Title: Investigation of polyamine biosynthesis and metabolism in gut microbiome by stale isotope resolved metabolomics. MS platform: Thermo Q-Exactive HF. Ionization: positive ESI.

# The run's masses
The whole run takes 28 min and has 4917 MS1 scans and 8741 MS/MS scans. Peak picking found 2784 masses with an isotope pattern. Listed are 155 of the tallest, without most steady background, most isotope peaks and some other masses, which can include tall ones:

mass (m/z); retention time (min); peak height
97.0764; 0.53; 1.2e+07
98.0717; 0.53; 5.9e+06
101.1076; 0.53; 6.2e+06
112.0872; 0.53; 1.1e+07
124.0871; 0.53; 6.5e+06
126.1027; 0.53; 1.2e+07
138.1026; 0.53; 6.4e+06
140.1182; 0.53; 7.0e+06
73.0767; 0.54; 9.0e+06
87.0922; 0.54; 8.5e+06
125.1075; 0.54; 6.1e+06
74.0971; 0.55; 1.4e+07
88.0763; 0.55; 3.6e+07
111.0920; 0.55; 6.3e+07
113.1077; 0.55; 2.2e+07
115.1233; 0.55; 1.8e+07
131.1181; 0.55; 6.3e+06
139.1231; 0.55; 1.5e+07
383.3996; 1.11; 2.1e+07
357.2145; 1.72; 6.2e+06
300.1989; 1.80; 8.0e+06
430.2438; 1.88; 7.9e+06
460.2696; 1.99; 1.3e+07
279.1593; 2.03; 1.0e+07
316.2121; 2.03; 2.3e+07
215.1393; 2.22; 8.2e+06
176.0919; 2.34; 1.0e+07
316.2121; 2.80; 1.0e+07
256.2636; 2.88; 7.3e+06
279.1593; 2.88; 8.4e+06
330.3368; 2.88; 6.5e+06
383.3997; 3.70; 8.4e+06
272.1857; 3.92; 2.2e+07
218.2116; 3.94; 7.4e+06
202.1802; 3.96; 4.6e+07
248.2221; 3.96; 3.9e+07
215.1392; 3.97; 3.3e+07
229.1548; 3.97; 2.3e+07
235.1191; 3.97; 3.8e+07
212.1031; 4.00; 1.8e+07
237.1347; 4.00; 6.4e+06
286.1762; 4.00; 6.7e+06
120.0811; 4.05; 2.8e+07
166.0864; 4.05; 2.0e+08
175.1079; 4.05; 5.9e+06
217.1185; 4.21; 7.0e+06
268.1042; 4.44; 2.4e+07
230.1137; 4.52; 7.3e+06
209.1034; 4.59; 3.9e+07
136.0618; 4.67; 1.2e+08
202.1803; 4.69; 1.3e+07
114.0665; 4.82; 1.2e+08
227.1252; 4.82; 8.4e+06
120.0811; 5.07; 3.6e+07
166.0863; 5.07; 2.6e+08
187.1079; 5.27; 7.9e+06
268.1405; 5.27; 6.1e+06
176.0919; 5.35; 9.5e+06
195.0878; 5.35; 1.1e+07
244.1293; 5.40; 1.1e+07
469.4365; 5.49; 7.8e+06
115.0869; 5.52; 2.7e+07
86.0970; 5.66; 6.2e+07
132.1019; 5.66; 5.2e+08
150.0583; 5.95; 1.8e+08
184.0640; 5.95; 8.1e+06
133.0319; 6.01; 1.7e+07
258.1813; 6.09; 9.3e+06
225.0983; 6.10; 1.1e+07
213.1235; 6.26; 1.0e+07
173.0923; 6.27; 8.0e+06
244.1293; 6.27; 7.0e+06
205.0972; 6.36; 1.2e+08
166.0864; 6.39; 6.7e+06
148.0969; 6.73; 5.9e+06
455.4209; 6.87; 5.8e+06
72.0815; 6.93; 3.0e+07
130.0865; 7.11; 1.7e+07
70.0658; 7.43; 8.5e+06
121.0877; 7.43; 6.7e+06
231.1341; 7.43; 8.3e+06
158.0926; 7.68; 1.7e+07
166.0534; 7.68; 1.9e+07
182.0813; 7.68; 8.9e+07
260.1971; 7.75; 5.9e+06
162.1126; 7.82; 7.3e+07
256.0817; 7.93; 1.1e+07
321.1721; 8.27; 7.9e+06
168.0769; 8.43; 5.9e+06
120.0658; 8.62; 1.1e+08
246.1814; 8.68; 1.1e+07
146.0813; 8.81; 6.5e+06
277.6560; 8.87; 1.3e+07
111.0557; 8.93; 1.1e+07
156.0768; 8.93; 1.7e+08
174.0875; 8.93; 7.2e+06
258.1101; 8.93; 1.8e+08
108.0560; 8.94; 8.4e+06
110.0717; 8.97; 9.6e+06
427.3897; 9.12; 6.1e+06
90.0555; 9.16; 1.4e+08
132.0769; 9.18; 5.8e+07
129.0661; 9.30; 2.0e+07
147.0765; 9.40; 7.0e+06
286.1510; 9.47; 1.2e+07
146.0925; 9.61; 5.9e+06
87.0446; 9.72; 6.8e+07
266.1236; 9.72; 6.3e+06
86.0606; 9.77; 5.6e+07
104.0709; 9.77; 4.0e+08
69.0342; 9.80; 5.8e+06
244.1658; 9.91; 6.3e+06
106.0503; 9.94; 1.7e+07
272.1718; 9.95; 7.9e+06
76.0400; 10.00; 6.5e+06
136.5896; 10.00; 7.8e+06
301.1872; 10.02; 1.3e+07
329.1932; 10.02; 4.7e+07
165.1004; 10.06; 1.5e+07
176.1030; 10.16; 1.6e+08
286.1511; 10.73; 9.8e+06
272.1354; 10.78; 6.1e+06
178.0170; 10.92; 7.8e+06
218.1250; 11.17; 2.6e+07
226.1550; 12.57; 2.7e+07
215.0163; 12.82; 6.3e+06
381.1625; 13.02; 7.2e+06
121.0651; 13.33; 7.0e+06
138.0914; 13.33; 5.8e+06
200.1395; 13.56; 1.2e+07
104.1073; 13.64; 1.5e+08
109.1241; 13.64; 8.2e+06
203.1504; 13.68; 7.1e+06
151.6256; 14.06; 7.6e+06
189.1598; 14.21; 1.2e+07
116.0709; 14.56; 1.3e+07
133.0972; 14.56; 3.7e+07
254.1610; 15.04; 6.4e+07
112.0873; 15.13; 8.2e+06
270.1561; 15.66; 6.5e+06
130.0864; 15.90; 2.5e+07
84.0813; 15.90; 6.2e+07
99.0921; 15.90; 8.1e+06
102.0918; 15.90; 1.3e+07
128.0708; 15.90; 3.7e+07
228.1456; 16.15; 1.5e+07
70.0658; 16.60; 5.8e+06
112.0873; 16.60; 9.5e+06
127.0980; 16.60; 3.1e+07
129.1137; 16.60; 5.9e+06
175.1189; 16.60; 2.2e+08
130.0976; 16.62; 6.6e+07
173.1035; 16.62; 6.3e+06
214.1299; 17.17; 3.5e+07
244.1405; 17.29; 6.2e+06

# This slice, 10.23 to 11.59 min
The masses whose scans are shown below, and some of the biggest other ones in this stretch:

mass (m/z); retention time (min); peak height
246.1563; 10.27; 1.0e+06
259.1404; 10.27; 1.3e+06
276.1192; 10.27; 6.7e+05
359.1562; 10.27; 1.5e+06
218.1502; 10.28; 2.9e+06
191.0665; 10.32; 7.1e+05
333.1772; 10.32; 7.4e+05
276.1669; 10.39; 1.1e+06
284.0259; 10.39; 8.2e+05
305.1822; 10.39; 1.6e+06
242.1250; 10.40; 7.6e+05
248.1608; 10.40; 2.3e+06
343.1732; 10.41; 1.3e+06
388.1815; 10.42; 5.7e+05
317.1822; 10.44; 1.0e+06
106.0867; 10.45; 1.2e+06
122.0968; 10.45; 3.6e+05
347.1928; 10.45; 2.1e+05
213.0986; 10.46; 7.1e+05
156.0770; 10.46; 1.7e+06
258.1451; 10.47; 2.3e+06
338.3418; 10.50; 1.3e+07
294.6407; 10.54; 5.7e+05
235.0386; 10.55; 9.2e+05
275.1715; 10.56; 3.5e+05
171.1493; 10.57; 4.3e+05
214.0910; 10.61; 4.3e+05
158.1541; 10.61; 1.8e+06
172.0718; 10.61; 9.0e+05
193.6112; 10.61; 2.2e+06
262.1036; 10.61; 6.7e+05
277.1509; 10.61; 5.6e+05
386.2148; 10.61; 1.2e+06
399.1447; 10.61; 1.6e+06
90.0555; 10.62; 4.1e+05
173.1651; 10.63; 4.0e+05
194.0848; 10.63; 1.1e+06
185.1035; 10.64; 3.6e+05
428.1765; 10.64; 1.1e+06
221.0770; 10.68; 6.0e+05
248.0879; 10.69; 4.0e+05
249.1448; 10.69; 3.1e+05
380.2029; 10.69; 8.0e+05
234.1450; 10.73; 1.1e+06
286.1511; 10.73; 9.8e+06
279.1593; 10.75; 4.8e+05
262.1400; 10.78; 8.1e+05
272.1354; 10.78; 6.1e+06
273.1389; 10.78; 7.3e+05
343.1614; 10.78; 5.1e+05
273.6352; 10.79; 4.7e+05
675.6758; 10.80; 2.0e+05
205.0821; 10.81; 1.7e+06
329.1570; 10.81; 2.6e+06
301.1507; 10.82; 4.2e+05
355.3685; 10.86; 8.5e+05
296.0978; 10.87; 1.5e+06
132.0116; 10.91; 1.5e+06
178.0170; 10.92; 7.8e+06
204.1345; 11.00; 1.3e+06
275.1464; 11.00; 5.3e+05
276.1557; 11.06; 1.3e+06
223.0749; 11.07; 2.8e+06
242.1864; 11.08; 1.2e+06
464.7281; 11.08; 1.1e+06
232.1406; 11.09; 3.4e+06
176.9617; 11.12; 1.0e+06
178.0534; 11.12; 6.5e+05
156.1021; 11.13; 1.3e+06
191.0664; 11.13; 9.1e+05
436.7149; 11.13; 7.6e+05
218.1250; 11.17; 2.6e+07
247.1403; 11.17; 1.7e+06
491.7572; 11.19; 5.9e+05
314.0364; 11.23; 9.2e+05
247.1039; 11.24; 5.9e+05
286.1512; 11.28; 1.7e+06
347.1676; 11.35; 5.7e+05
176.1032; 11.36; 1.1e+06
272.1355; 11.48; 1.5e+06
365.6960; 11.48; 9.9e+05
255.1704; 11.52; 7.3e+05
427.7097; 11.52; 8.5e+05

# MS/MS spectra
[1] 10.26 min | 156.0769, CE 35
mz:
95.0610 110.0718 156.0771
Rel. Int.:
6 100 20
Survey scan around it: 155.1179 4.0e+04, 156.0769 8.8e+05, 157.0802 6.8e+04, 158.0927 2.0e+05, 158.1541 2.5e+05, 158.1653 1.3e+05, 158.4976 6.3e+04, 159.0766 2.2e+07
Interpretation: The ion is C6H10N3O2+. Class: Carboxylic acids and derivatives.
Peaks: 156.0771 precursor; 110.0718 C5H8N3+ loss of CH2O2; 95.0610 C5H7N2+ loss of CH3NO2

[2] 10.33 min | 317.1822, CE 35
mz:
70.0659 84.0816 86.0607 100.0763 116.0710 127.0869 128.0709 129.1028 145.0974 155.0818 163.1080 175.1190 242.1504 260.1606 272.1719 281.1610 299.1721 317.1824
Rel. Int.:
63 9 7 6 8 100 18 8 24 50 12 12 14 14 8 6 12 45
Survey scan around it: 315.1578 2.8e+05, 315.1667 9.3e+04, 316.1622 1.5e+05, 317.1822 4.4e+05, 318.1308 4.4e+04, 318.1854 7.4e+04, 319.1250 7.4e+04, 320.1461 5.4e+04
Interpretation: Likely formula C13H24N4O5 ([M+H]+, ion C13H25N4O5+). Class: Polypeptides.
Peaks: 317.1824 precursor; 299.1721 C13H23N4O4+ loss of H2O; 281.1610 C13H21N4O3+ loss of 2 H2O; 260.1606 C11H22N3O4+ loss of C2H3NO; 242.1504 C11H20N3O3+ loss of C2H5NO2; 175.1190 C6H15N4O2+; 163.1080 C6H15N2O3+; 155.0818 C7H11N2O2+; 145.0974 C6H13N2O2+; 129.1028 C6H13N2O+; 128.0709 C6H10NO2+; 127.0869 C6H11N2O+; 116.0710 C5H10NO2+; 100.0763 C5H10NO+; 86.0607 C4H8NO+; 84.0816 C5H10N+; 70.0659 C4H8N+
Chance of each structure for C13H24N4O5 [M+H]+: NCC(=O)N1CCCC1C(=O)NC(CCC(O)CN)C(=O)O, p=0.19; none of these, p=0.81

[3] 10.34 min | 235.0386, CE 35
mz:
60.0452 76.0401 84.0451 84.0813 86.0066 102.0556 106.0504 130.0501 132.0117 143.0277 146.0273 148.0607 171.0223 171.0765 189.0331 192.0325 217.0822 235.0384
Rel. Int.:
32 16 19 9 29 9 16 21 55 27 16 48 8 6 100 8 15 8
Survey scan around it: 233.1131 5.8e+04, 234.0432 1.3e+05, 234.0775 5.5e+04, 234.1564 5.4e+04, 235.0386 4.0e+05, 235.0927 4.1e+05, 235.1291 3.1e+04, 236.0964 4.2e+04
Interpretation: Likely formula C7H10N2O5S ([M+H]+, ion C7H11N2O5S+). Class: Carboxylic acids and derivatives.
Peaks: 235.0384 precursor; 192.0325 C6H10NO4S+ loss of HNCO; 189.0331 C6H9N2O3S+ loss of CH2O2; 171.0765 C7H11N2O3+ loss of O2S; 171.0223 C6H7N2O2S+ loss of CH2O2 + H2O; 148.0607 C5H10NO4+ loss of C2HNOS; 146.0273 C5H8NO2S+ loss of C2H3NO3; 143.0277 C5H7N2OS+ loss of C2H4O4; 132.0117 C4H6NO2S+; 130.0501 C5H8NO3+; 106.0504 C3H8NO3+; 102.0556 C4H8NO2+; 86.0066 C3H4NS+; 84.0813 C5H10N+; 84.0451 C4H6NO+; 76.0401 C2H6NO2+; 60.0452 C2H6NO+
Chance of each structure for C7H10N2O5S [M+H]+: O=C(O)CNC(=O)C1CSC(C(=O)O)N1 (in silico), p=0.13; O=C1NC(C(=O)NC(CO)C(=O)O)CS1, p=0.04; none of these, p=0.83

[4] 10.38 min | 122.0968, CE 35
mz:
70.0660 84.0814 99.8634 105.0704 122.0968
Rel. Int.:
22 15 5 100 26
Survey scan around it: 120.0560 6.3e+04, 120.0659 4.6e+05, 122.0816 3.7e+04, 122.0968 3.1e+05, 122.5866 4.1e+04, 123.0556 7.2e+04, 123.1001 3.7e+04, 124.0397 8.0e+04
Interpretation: [M+H]+ of C8H11N, probably Phenethylamine, NCCc1ccccc1. Class: Benzene and substituted derivatives.
Peaks: 122.0968 precursor; 105.0704 C8H9+ loss of NH3; 84.0814 C5H10N+ loss of C3H2; 70.0660 C4H8N+ loss of C4H4
Chance of each structure for C8H11N [M+H]+: Phenethylamine, NCCc1ccccc1, p=0.75; none of these, p=0.25

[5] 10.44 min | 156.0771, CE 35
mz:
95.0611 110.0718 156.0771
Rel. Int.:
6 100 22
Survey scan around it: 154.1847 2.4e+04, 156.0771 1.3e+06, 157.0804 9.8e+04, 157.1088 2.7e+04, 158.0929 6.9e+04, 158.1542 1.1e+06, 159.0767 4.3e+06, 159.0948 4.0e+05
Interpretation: Putatively histidine (C6H9N3O2, [M+H]+): NC(Cc1cnc[nH]1)C(=O)O. Compound class: Organic acids and derivatives / Carboxylic acids and derivatives.
Peaks: 156.0771 precursor; 110.0718 C5H8N3+ histidine immonium; 95.0611 C5H7N2+ loss of CH3NO2

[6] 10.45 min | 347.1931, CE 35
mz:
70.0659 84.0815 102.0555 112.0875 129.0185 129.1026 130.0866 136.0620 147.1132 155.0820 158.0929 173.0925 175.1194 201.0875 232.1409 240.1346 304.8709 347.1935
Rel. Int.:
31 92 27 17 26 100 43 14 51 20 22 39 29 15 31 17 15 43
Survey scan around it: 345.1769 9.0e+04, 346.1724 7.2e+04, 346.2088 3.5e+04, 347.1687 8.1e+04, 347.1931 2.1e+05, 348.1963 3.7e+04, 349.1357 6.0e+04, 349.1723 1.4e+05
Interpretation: Likely formula C14H26N4O6 ([M+H]+, ion C14H27N4O6+). Class: Polypeptides.
Peaks: 347.1935 precursor; 240.1346 C11H18N3O3+; 201.0875 C8H13N2O4+; 175.1194 C6H15N4O2+; 173.0925 C7H13N2O3+; 158.0929 C6H12N3O2+; 155.0820 C7H11N2O2+; 147.1132 C6H15N2O2+; 130.0866 C6H12NO2+; 129.1026 C6H13N2O+; 129.0185 C5H5O4+; 112.0875 C5H10N3+; 102.0555 C4H8NO2+; 84.0815 C5H10N+; 70.0659 C4H8N+
Chance of each structure for C14H26N4O6 [M+H]+: alanylglutamyllysine, CC(N)C(=O)NC(CCC(=O)O)C(=O)NC(CCCCN)C(=O)O, p=0.25; glutamylalanyllysine, CC(NC(=O)C(N)CCC(=O)O)C(=O)NC(CCCCN)C(=O)O, p=0.04; none of these, p=0.71

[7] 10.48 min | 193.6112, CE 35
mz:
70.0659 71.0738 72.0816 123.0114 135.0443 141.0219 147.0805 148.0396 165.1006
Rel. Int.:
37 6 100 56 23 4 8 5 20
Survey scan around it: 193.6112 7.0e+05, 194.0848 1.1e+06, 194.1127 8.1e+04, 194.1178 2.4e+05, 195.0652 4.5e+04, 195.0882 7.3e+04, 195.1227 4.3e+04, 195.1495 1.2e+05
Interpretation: No confident formula. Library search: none. The spectrum may be mixed.

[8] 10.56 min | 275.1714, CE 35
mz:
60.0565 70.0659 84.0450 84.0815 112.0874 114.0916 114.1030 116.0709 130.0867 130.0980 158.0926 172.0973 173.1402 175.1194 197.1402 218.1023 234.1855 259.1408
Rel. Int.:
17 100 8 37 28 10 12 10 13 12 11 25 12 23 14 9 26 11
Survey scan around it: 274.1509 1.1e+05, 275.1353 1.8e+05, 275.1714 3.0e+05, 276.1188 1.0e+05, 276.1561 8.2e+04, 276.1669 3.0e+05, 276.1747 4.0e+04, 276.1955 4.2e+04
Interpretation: Likely formula C11H22N4O4 ([M+H]+, ion C11H23N4O4+).
Peaks: 259.1408 C10H19N4O4+ loss of CH4; 197.1402 C9H17N4O+ loss of C2H6O3; 175.1194 C6H15N4O2+; 173.1402 C7H17N4O+; 172.0973 C8H14NO3+; 158.0926 C6H12N3O2+; 130.0980 C5H12N3O+; 130.0867 C6H12NO2+; 116.0709 C5H10NO2+; 114.1030 C5H12N3+; 114.0916 C6H12NO+; 112.0874 C5H10N3+; 84.0815 C5H10N+; 84.0450 C4H6NO+; 70.0659 C4H8N+

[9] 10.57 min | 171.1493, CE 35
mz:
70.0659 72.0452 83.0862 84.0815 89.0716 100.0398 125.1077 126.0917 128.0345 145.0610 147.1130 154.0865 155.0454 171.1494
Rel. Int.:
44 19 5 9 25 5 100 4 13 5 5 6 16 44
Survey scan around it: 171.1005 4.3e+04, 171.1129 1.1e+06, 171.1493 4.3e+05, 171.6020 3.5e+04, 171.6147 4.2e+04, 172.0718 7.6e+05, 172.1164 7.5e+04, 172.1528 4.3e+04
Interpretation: Likely formula C9H18N2O ([M+H]+, ion C9H19N2O+). The spectrum may be mixed.
Peaks: 171.1494 precursor; 126.0917 C7H12NO+ loss of C2H7N; 125.1077 C7H13N2+ loss of C2H6O; 89.0716 C3H9N2O+ loss of C6H10; 84.0815 C5H10N+ loss of C4H9NO; 83.0862 C6H11+ loss of C3H8N2O; 72.0452 C3H6NO+ loss of C6H13N; 70.0659 C4H8N+

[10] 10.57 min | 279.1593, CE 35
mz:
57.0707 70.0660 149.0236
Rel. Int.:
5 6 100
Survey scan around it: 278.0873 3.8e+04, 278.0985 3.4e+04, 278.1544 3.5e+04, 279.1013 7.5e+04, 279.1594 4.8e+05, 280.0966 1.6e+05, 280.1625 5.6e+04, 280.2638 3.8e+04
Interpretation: Likely formula C16H22O4 ([M+H]+, ion C16H23O4+). Class: Benzene and substituted derivatives. This scan alone may not settle the call.
Peaks: 149.0236 C8H5O3+; 57.0707 C4H9+
Chance of each structure for C16H22O4 [M+H]+: Dibutyl phthalate, CCCCOC(=O)c1ccccc1C(=O)OCCCC, p=0.23; Diisobutyl phthalate, CC(C)COC(=O)c1ccccc1C(=O)OCC(C)C, p=0.10; Octyl hydrogen phthalate, CCCCCCCCOC(=O)c1ccccc1C(=O)O, p=0.08; 1-O-butyl 2-O-tert-butyl benzene-1,2-dicarboxylate, CCCCOC(=O)c1ccccc1C(=O)OC(C)(C)C, p=0.03; none of these, p=0.56

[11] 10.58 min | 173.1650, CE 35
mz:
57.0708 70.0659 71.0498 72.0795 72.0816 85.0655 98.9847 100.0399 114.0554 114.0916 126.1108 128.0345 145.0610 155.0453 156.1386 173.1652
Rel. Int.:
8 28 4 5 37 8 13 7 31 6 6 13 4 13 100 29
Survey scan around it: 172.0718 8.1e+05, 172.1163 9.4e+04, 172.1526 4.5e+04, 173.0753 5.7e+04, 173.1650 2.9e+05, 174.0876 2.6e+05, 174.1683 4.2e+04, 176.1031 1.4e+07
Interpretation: Likely formula C9H20N2O ([M+H]+, ion C9H21N2O+).
Peaks: 173.1652 precursor; 156.1386 C9H18NO+ loss of NH3; 114.0916 C6H12NO+ loss of C3H9N; 85.0655 C5H9O+ loss of C4H12N2; 72.0816 C4H10N+; 71.0498 C4H7O+; 70.0659 C4H8N+; 57.0708 C4H9+

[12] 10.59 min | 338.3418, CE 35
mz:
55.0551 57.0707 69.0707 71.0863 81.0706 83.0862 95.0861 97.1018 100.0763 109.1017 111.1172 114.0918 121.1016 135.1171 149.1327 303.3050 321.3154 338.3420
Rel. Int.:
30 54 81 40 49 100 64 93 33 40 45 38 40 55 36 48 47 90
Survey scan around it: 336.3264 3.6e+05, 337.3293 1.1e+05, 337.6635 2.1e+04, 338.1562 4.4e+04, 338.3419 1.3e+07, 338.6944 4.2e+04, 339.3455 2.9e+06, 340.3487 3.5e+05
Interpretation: Likely formula C22H43NO ([M+H]+, ion C22H44NO+). Class: Fatty Acyls.
Peaks: 338.3420 precursor; 321.3154 C22H41O+ loss of NH3; 303.3050 C22H39+ loss of H2O + NH3; 149.1327 C11H17+; 135.1171 C10H15+; 121.1016 C9H13+; 114.0918 C6H12NO+; 111.1172 C8H15+; 109.1017 C8H13+; 100.0763 C5H10NO+; 97.1018 C7H13+; 95.0861 C7H11+; 83.0862 C6H11+; 81.0706 C6H9+; 71.0863 C5H11+; 69.0707 C5H9+; 57.0707 C4H9+; 55.0551 C4H7+

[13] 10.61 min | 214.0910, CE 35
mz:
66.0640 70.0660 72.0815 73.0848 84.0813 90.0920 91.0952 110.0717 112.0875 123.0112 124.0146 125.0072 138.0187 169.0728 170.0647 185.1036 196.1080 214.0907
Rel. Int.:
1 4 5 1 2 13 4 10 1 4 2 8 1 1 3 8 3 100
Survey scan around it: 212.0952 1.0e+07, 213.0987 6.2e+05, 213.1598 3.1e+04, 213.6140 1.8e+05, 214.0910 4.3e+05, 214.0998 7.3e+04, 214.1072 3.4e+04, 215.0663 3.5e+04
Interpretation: Small ions: 90.0920 C4H12NO+, 84.0813 C5H10N+, 72.0815 C4H10N+. No confident formula. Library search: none.

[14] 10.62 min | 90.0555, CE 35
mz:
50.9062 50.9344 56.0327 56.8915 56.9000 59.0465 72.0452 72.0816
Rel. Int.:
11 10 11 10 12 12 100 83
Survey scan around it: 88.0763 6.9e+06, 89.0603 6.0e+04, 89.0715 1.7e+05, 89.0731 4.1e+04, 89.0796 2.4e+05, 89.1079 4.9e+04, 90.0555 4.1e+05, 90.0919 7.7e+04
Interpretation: Losses from the precursor: H2O to 72.0452. Small ions: 72.0452 C3H6NO+. No confident formula. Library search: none.

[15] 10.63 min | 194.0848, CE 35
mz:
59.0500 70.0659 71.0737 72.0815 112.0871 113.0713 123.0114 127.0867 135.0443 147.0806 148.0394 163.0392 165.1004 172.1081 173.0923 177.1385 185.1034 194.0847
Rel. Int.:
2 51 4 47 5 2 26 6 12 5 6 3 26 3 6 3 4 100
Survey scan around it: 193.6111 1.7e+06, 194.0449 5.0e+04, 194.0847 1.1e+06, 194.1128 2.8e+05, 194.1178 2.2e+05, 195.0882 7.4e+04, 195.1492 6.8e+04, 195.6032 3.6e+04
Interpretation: Best ion formula, uncertain: C7H16NO3S+. The spectrum may be mixed.
Peaks: 194.0847 precursor; 123.0114 C3H7O3S+ loss of C4H9N; 72.0815 C4H10N+; 70.0659 C4H8N+; 59.0500 C3H7O+
Chance of each structure: C=C[N+](C)(C)CCCS(=O)(=O)O as [M]+ (in silico), p=0.13; 3-[2-hydroxypropyl(methyl)amino]propane-1-sulfonic acid, CC(O)CN(C)CCCS(=O)(=O)O as [M+H-H2O]+, p=0.05; C[N+](C)(CCO)CCCS(=O)(=O)[O-] as [M+H-H2O]+, p=0.04; none of these, p=0.78

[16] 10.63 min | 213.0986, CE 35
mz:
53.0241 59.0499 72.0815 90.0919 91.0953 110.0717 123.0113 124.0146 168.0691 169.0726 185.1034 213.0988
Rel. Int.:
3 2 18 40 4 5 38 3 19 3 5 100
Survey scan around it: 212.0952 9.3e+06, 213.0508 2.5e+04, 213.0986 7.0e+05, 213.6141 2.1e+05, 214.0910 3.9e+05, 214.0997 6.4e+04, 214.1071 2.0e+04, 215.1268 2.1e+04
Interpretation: The ion is C7H18NO4S+. Class: Organic sulfonic acids and derivatives. What was isolated is the M+1 isotope of that ion.

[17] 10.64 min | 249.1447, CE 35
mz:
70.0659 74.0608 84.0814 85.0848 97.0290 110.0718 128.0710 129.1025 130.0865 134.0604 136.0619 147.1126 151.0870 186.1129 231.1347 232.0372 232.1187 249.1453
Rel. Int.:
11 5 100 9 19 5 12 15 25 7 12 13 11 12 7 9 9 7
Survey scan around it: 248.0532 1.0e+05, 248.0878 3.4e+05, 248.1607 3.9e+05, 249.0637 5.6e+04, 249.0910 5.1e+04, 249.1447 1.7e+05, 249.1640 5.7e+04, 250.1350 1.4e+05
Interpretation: Likely formula C10H20N2O5 ([M+H]+, ion C10H21N2O5+). Class: Carboxylic acids and derivatives. The spectrum may be mixed.
Peaks: 249.1453 precursor; 232.1187 C10H18NO5+ loss of NH3; 231.1347 C10H19N2O4+ loss of H2O; 186.1129 C9H16NO3+ loss of CH5NO2; 151.0870 C8H11N2O+; 147.1126 C6H15N2O2+; 136.0619 C4H10NO4+; 134.0604 C8H8NO+; 130.0865 C6H12NO2+; 129.1025 C6H13N2O+; 128.0710 C6H10NO2+; 97.0290 C5H5O2+; 84.0814 C5H10N+; 74.0608 C3H8NO+; 70.0659 C4H8N+
Chance of each structure for C10H20N2O5 [M+H]+: NCCCCC(NC(=O)CC(O)CO)C(=O)O (in silico), p=0.09; CC(O)C(O)C(=O)NC(CCCCN)C(=O)O (in silico), p=0.04; none of these, p=0.87

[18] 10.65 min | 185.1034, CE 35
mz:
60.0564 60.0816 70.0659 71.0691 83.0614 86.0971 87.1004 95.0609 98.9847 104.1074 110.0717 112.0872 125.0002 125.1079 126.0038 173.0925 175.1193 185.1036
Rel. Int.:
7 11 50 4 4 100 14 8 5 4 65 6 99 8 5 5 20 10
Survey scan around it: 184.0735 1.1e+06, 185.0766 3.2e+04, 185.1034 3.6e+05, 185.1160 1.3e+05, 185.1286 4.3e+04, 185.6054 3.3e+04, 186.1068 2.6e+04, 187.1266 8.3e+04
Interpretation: Best ion formula, uncertain: C7H13N4O2+.
Peaks: 185.1036 precursor; 112.0872 C5H10N3+ loss of C2H3NO2; 110.0717 C5H8N3+ loss of C2H5NO2; 95.0609 C5H7N2+ loss of C2H6N2O2; 86.0971 C5H12N+ loss of C2HN3O2; 83.0614 C4H7N2+; 70.0659 C4H8N+; 60.0816 C3H10N+

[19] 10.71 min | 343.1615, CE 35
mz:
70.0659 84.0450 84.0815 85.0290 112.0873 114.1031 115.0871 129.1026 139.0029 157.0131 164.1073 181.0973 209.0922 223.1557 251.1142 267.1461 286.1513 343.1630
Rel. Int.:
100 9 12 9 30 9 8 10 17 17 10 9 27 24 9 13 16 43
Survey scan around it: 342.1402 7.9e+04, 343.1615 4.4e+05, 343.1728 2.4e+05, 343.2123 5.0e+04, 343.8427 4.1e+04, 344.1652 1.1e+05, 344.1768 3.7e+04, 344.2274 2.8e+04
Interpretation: Ranked ion formulas (unconfirmed): C14H23N4O6+, score 0.59. Top candidate: [M+H]+ of C14H22N4O6. Under C14H23N4O6+: fragments: 267.1461 C12H19N4O3+, 251.1142 C11H15N4O3+, 209.0922 C10H13N2O3+, 181.0973 C9H13N2O2+, 164.1073 C10H14NO+, 157.0131 C6H5O5+, 129.1026 C6H13N2O+, 115.0871 C5H11N2O+, 114.1031 C5H12N3+, 112.0873 C5H10N3+, 85.0290 C4H5O2+, 84.0815 C5H10N+, 84.0450 C4H6NO+, 70.0659 C4H8N+. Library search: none.

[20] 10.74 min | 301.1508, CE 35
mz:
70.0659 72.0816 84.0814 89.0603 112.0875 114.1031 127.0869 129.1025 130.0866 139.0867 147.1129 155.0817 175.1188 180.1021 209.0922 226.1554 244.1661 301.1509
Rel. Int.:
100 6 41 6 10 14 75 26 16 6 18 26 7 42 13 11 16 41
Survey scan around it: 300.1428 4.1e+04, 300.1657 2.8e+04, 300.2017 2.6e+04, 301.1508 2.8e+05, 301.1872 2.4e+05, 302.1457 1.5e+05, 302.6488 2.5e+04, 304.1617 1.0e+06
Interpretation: Likely formula C12H20N4O5 ([M+H]+, ion C12H21N4O5+).
Peaks: 301.1509 precursor; 226.1554 C11H20N3O2+ loss of CHNO3; 209.0922 C10H13N2O3+ loss of C2H8N2O2; 180.1021 C10H14NO2+; 175.1188 C6H15N4O2+; 155.0817 C7H11N2O2+; 147.1129 C6H15N2O2+; 139.0867 C7H11N2O+; 130.0866 C6H12NO2+; 129.1025 C6H13N2O+; 127.0869 C6H11N2O+; 114.1031 C5H12N3+; 112.0875 C5H10N3+; 89.0603 C4H9O2+; 84.0814 C5H10N+; 72.0816 C4H10N+; 70.0659 C4H8N+

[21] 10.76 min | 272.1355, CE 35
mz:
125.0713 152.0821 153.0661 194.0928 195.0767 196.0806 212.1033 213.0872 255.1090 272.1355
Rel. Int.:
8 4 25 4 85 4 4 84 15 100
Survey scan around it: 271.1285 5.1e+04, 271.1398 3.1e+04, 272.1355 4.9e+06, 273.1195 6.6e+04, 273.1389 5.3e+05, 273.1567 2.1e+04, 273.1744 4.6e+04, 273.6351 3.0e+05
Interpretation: Likely formula C10H17N5O4 ([M+H]+, ion C10H18N5O4+). Class: Carboxylic acids and derivatives.
Peaks: 272.1355 precursor; 255.1090 C10H15N4O4+ loss of NH3; 213.0872 C9H13N2O4+ loss of CH5N3; 212.1033 C9H14N3O3+ loss of CH4N2O; 195.0767 C9H11N2O3+ loss of CH7N3O; 194.0928 C9H12N3O2+ loss of CH6N2O2; 153.0661 C7H9N2O2+; 152.0821 C7H10N3O+; 125.0713 C6H9N2O+
Chance of each structure for C10H17N5O4 [M+H]+: cyclo(L-arginyl-aspartyl), N=C(N)NCCCC1NC(=O)C(CC(=O)O)NC1=O, p=0.30; none of these, p=0.70

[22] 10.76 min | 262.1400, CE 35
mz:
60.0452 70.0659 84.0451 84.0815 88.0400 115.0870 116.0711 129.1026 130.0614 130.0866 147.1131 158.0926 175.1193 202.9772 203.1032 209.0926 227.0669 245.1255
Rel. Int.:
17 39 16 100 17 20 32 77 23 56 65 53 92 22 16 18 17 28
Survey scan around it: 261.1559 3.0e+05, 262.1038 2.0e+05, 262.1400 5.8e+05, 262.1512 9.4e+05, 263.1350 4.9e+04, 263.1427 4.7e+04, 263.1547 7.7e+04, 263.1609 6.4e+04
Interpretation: Tentatively Alpha-Aspartyl-lysine, NCCCCC(NC(=O)C(N)CC(=O)O)C(=O)O or a related isomer (C10H19N3O5, [M+H]+). Class: Carboxylic acids and derivatives. The spectrum may be mixed.
Peaks: 209.0926 C10H13N2O3+ loss of 2 H2O + NH3; 203.1032 C8H15N2O4+ loss of C2H5NO; 158.0926 C6H12N3O2+; 147.1131 C6H15N2O2+; 130.0866 C6H12NO2+; 130.0614 C4H8N3O2+; 129.1026 C6H13N2O+; 116.0711 C5H10NO2+; 115.0870 C5H11N2O+; 88.0400 C3H6NO2+; 84.0815 C5H10N+; 84.0451 C4H6NO+; 70.0659 C4H8N+; 60.0452 C2H6NO+
Chance of each structure for C10H19N3O5 [M+H]+: Alpha-Aspartyl-lysine, NCCCCC(NC(=O)C(N)CC(=O)O)C(=O)O, p=0.26; none of these, p=0.74

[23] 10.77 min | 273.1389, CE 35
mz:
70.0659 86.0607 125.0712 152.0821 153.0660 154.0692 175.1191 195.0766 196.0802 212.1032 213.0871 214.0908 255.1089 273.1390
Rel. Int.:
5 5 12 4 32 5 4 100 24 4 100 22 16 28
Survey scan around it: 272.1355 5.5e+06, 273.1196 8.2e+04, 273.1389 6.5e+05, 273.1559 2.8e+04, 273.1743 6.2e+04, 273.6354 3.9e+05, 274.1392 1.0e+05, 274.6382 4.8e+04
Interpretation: Likely formula C10H17N5O4 ([M+H]+, ion C10H18N5O4+). Class: Carboxylic acids and derivatives. What was isolated is the M+1 isotope of that ion.

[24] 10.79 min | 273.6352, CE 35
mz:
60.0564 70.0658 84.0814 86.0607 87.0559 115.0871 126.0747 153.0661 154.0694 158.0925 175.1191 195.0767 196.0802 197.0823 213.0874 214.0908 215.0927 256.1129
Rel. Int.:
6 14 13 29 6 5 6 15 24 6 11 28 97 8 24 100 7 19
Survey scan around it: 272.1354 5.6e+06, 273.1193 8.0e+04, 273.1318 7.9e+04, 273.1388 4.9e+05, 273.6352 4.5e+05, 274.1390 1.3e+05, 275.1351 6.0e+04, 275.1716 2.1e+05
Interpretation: Small ions: 70.0658 C4H8N+. No confident formula. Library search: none. The spectrum may be mixed.

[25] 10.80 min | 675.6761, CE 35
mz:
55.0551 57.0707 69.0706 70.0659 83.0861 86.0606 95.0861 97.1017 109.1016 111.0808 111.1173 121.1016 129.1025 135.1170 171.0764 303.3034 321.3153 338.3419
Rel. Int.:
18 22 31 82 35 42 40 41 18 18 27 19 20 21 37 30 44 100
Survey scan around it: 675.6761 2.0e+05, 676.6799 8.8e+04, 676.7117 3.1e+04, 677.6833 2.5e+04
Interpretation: Tentatively the lipid FA 22:1 amide (C22H43NO, [2M+H]+). This ion alone may not settle the call.
Peaks: 338.3419 C22H44NO+; 135.1170 C10H15+; 129.1025 C6H13N2O+; 121.1016 C9H13+; 111.1173 C8H15+; 111.0808 C7H11O+; 109.1016 C8H13+; 97.1017 C7H13+; 95.0861 C7H11+; 86.0606 C4H8NO+; 83.0861 C6H11+; 70.0659 C4H8N+; 69.0706 C5H9+; 57.0707 C4H9+; 55.0551 C4H7+

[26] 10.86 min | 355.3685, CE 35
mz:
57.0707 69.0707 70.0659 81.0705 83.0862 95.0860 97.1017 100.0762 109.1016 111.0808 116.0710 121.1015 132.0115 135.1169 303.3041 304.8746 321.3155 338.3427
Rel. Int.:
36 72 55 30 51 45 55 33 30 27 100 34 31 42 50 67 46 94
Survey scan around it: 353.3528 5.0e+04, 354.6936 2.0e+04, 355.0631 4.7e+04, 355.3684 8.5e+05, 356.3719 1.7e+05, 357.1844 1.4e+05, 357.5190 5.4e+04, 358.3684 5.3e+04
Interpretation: The ion is C22H47N2O+.
Peaks: 338.3427 C22H44NO+ loss of NH3; 135.1169 C10H15+; 121.1015 C9H13+; 111.0808 C7H11O+; 109.1016 C8H13+; 100.0762 C5H10NO+; 97.1017 C7H13+; 95.0860 C7H11+; 83.0862 C6H11+; 81.0705 C6H9+; 70.0659 C4H8N+; 69.0707 C5H9+; 57.0707 C4H9+

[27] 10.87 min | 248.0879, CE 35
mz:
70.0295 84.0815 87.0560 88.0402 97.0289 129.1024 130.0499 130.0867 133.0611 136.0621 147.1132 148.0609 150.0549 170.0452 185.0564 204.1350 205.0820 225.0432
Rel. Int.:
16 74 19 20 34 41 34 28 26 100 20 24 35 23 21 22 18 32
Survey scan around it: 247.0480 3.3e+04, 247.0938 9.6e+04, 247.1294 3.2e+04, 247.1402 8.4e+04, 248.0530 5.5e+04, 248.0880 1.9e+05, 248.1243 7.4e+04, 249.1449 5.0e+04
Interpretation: Likely formula C8H13N3O6 ([M+H]+, ion C8H14N3O6+). The spectrum may be mixed.
Peaks: 205.0820 C7H13N2O5+ loss of HNCO; 185.0564 C7H9N2O4+ loss of CH5NO2; 170.0452 C7H8NO4+ loss of CH6N2O2; 148.0609 C5H10NO4+; 133.0611 C4H9N2O3+; 130.0867 C6H12NO2+; 130.0499 C5H8NO3+; 129.1024 C6H13N2O+; 97.0289 C5H5O2+; 88.0402 C3H6NO2+; 87.0560 C3H7N2O+; 84.0815 C5H10N+; 70.0295 C3H4NO+
Chance of each structure for C8H13N3O6 [M+H]+: NC(=O)CC(NC(=O)CC(N)C(=O)O)C(=O)O, p=0.22; aspartylasparagine, NC(=O)CC(NC(=O)C(N)CC(=O)O)C(=O)O, p=0.07; Asn-Asp, NC(=O)CC(N)C(=O)NC(CC(=O)O)C(=O)O, p=0.05; none of these, p=0.66

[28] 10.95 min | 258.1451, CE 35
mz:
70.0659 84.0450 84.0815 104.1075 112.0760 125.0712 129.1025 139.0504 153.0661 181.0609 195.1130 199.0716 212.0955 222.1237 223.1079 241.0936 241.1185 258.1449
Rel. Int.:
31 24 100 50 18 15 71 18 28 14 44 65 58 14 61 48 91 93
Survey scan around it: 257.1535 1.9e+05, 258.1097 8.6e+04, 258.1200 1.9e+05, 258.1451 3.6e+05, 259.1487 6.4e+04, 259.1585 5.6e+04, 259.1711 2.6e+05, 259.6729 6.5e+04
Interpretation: Best ion formula, uncertain: C11H20N3O4+. The call may need more than this one scan.
Peaks: 258.1449 precursor; 241.1185 C11H17N2O4+ loss of NH3; 223.1079 C11H15N2O3+ loss of H2O + NH3; 222.1237 C11H16N3O2+ loss of 2 H2O; 199.0716 C8H11N2O4+ loss of C3H9N; 195.1130 C10H15N2O2+ loss of CH5NO2; 181.0609 C8H9N2O3+; 153.0661 C7H9N2O2+; 139.0504 C6H7N2O2+; 129.1025 C6H13N2O+; 125.0712 C6H9N2O+; 112.0760 C6H10NO+; 104.1075 C5H14NO+; 84.0815 C5H10N+; 84.0450 C4H6NO+; 70.0659 C4H8N+

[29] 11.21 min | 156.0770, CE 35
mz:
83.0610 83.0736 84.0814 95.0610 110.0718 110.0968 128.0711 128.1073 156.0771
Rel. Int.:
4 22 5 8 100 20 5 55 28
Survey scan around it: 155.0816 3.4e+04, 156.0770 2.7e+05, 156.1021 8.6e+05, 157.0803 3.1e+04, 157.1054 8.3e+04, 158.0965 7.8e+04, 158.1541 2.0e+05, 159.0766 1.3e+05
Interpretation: [M+H]+ of C6H9N3O2, probably histidine, NC(Cc1c[nH]cn1)C(=O)O. Class: Carboxylic acids and derivatives. The spectrum may be mixed.
Peaks: 156.0771 precursor; 110.0718 C5H8N3+ histidine immonium; 95.0610 C5H7N2+ loss of CH3NO2; 84.0814 C5H10N+ loss of CN2O2; 83.0610 C4H7N2+ from *Cc1c[nH]cn1
Chance of each structure for C6H9N3O2 [M+H]+: histidine, NC(Cc1c[nH]cn1)C(=O)O, p=0.70; none of these, p=0.30

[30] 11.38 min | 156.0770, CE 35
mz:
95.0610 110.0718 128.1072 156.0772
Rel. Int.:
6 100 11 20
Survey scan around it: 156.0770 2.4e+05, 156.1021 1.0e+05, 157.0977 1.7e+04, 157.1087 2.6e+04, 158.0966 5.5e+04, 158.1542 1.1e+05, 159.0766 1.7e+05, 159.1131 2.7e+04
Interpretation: [M+H]+ of C6H9N3O2, probably histidine, NC(Cc1c[nH]cn1)C(=O)O. Class: Carboxylic acids and derivatives.
Peaks: 156.0772 precursor; 110.0718 C5H8N3+ histidine immonium; 95.0610 C5H7N2+ loss of CH3NO2
Chance of each structure for C6H9N3O2 [M+H]+: histidine, NC(Cc1c[nH]cn1)C(=O)O, p=0.88; none of these, p=0.12

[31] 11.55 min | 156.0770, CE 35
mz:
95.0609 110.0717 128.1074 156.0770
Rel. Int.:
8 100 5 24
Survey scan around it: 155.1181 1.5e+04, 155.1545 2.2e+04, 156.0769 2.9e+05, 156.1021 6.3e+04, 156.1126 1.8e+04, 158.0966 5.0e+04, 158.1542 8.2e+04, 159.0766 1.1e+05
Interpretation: Likely histidine, NC(Cc1c[nH]cn1)C(=O)O or a close isomer (C6H9N3O2, [M+H]+). Class: Carboxylic acids and derivatives.
Peaks: 156.0770 precursor; 110.0717 C5H8N3+ loss of CH2O2; 95.0609 C5H7N2+ loss of CH3NO2
Chance of each structure for C6H9N3O2 [M+H]+: histidine, NC(Cc1c[nH]cn1)C(=O)O, p=0.44; none of these, p=0.56

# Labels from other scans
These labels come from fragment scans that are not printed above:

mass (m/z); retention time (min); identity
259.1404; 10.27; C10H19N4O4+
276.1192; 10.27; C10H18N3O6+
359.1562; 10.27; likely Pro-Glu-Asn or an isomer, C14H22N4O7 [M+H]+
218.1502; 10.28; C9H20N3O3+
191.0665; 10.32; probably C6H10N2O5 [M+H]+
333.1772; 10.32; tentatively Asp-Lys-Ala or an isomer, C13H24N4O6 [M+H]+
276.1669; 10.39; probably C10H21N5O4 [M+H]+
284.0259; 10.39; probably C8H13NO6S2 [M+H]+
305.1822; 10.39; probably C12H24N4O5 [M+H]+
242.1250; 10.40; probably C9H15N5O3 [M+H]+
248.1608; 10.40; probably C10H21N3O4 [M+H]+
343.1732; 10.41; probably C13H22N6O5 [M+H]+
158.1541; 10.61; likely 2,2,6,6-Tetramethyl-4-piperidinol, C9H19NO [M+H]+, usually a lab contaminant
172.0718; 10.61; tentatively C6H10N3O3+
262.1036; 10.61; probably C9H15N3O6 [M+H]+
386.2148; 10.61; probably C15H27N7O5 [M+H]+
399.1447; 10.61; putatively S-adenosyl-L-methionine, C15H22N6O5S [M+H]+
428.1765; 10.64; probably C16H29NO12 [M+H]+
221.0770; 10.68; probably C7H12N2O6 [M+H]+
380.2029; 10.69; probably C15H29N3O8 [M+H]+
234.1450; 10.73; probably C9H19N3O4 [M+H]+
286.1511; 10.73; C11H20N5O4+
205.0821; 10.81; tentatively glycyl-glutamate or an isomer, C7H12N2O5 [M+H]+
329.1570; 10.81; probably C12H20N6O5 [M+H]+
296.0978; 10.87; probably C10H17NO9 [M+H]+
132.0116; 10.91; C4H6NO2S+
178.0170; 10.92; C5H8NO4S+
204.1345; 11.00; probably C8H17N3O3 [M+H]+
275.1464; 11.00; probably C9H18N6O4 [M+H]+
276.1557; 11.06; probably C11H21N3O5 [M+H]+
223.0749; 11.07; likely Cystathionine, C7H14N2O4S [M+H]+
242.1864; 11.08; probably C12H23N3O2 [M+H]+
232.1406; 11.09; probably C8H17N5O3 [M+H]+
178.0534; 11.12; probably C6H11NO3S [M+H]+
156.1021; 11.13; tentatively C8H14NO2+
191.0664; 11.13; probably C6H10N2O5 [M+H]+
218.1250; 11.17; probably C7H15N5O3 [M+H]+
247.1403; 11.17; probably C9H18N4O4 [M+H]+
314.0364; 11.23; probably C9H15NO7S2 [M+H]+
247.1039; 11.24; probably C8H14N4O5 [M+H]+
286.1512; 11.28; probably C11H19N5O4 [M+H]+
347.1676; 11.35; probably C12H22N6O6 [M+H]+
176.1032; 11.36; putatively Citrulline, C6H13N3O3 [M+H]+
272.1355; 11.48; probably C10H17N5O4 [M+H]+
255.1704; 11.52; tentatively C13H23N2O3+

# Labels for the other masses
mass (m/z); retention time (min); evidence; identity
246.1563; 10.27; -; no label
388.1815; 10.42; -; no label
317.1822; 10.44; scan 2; probably C13H24N4O5 [M+H]+
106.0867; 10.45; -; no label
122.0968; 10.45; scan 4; likely Phenethylamine, C8H11N [M+H]+
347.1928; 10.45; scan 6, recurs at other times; probably C14H26N4O6 [M+H]+ (perhaps background, or a peak's tail)
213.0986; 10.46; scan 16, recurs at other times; perhaps an isotope peak of C7H18NO4S+ (perhaps background, or a peak's tail)
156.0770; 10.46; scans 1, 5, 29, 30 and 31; putatively histidine, C6H9N3O2 [M+H]+
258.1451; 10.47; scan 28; tentatively C11H20N3O4+
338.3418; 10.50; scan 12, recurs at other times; probably C22H43NO [M+H]+ (perhaps background, or a peak's tail)
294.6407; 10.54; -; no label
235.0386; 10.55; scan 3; probably C7H10N2O5S [M+H]+
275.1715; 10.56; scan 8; probably C11H22N4O4 [M+H]+
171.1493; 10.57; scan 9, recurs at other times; probably C9H18N2O [M+H]+ (the spectrum may be mixed) (perhaps background, or a peak's tail)
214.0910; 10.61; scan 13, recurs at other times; no label (perhaps background, or a peak's tail)
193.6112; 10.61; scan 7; no label
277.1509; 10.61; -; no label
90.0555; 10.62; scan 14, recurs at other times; no label (perhaps background, or a peak's tail)
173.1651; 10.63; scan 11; probably C9H20N2O [M+H]+
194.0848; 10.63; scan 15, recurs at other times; tentatively C7H16NO3S+ (the spectrum may be mixed) (perhaps background, or a peak's tail)
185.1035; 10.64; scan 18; tentatively C7H13N4O2+
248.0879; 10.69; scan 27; probably C8H13N3O6 [M+H]+ (the spectrum may be mixed)
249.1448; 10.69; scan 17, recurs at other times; probably C10H20N2O5 [M+H]+ (the spectrum may be mixed) (perhaps background, or a peak's tail)
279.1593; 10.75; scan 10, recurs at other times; probably C16H22O4 [M+H]+ (perhaps background, or a peak's tail)
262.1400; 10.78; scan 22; tentatively Alpha-Aspartyl-lysine or an isomer, C10H19N3O5 [M+H]+ (the spectrum may be mixed)
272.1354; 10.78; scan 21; probably C10H17N5O4 [M+H]+
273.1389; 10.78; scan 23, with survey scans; probably an isotope peak of 272.1354
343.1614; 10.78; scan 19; no label
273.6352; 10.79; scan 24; no label
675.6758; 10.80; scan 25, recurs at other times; tentatively FA 22:1 amide, C22H43NO [2M+H]+, usually a lab contaminant (perhaps background, or a peak's tail)
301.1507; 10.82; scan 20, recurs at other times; probably C12H20N4O5 [M+H]+ (perhaps background, or a peak's tail)
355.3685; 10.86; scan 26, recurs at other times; C22H47N2O+ (perhaps background, or a peak's tail)
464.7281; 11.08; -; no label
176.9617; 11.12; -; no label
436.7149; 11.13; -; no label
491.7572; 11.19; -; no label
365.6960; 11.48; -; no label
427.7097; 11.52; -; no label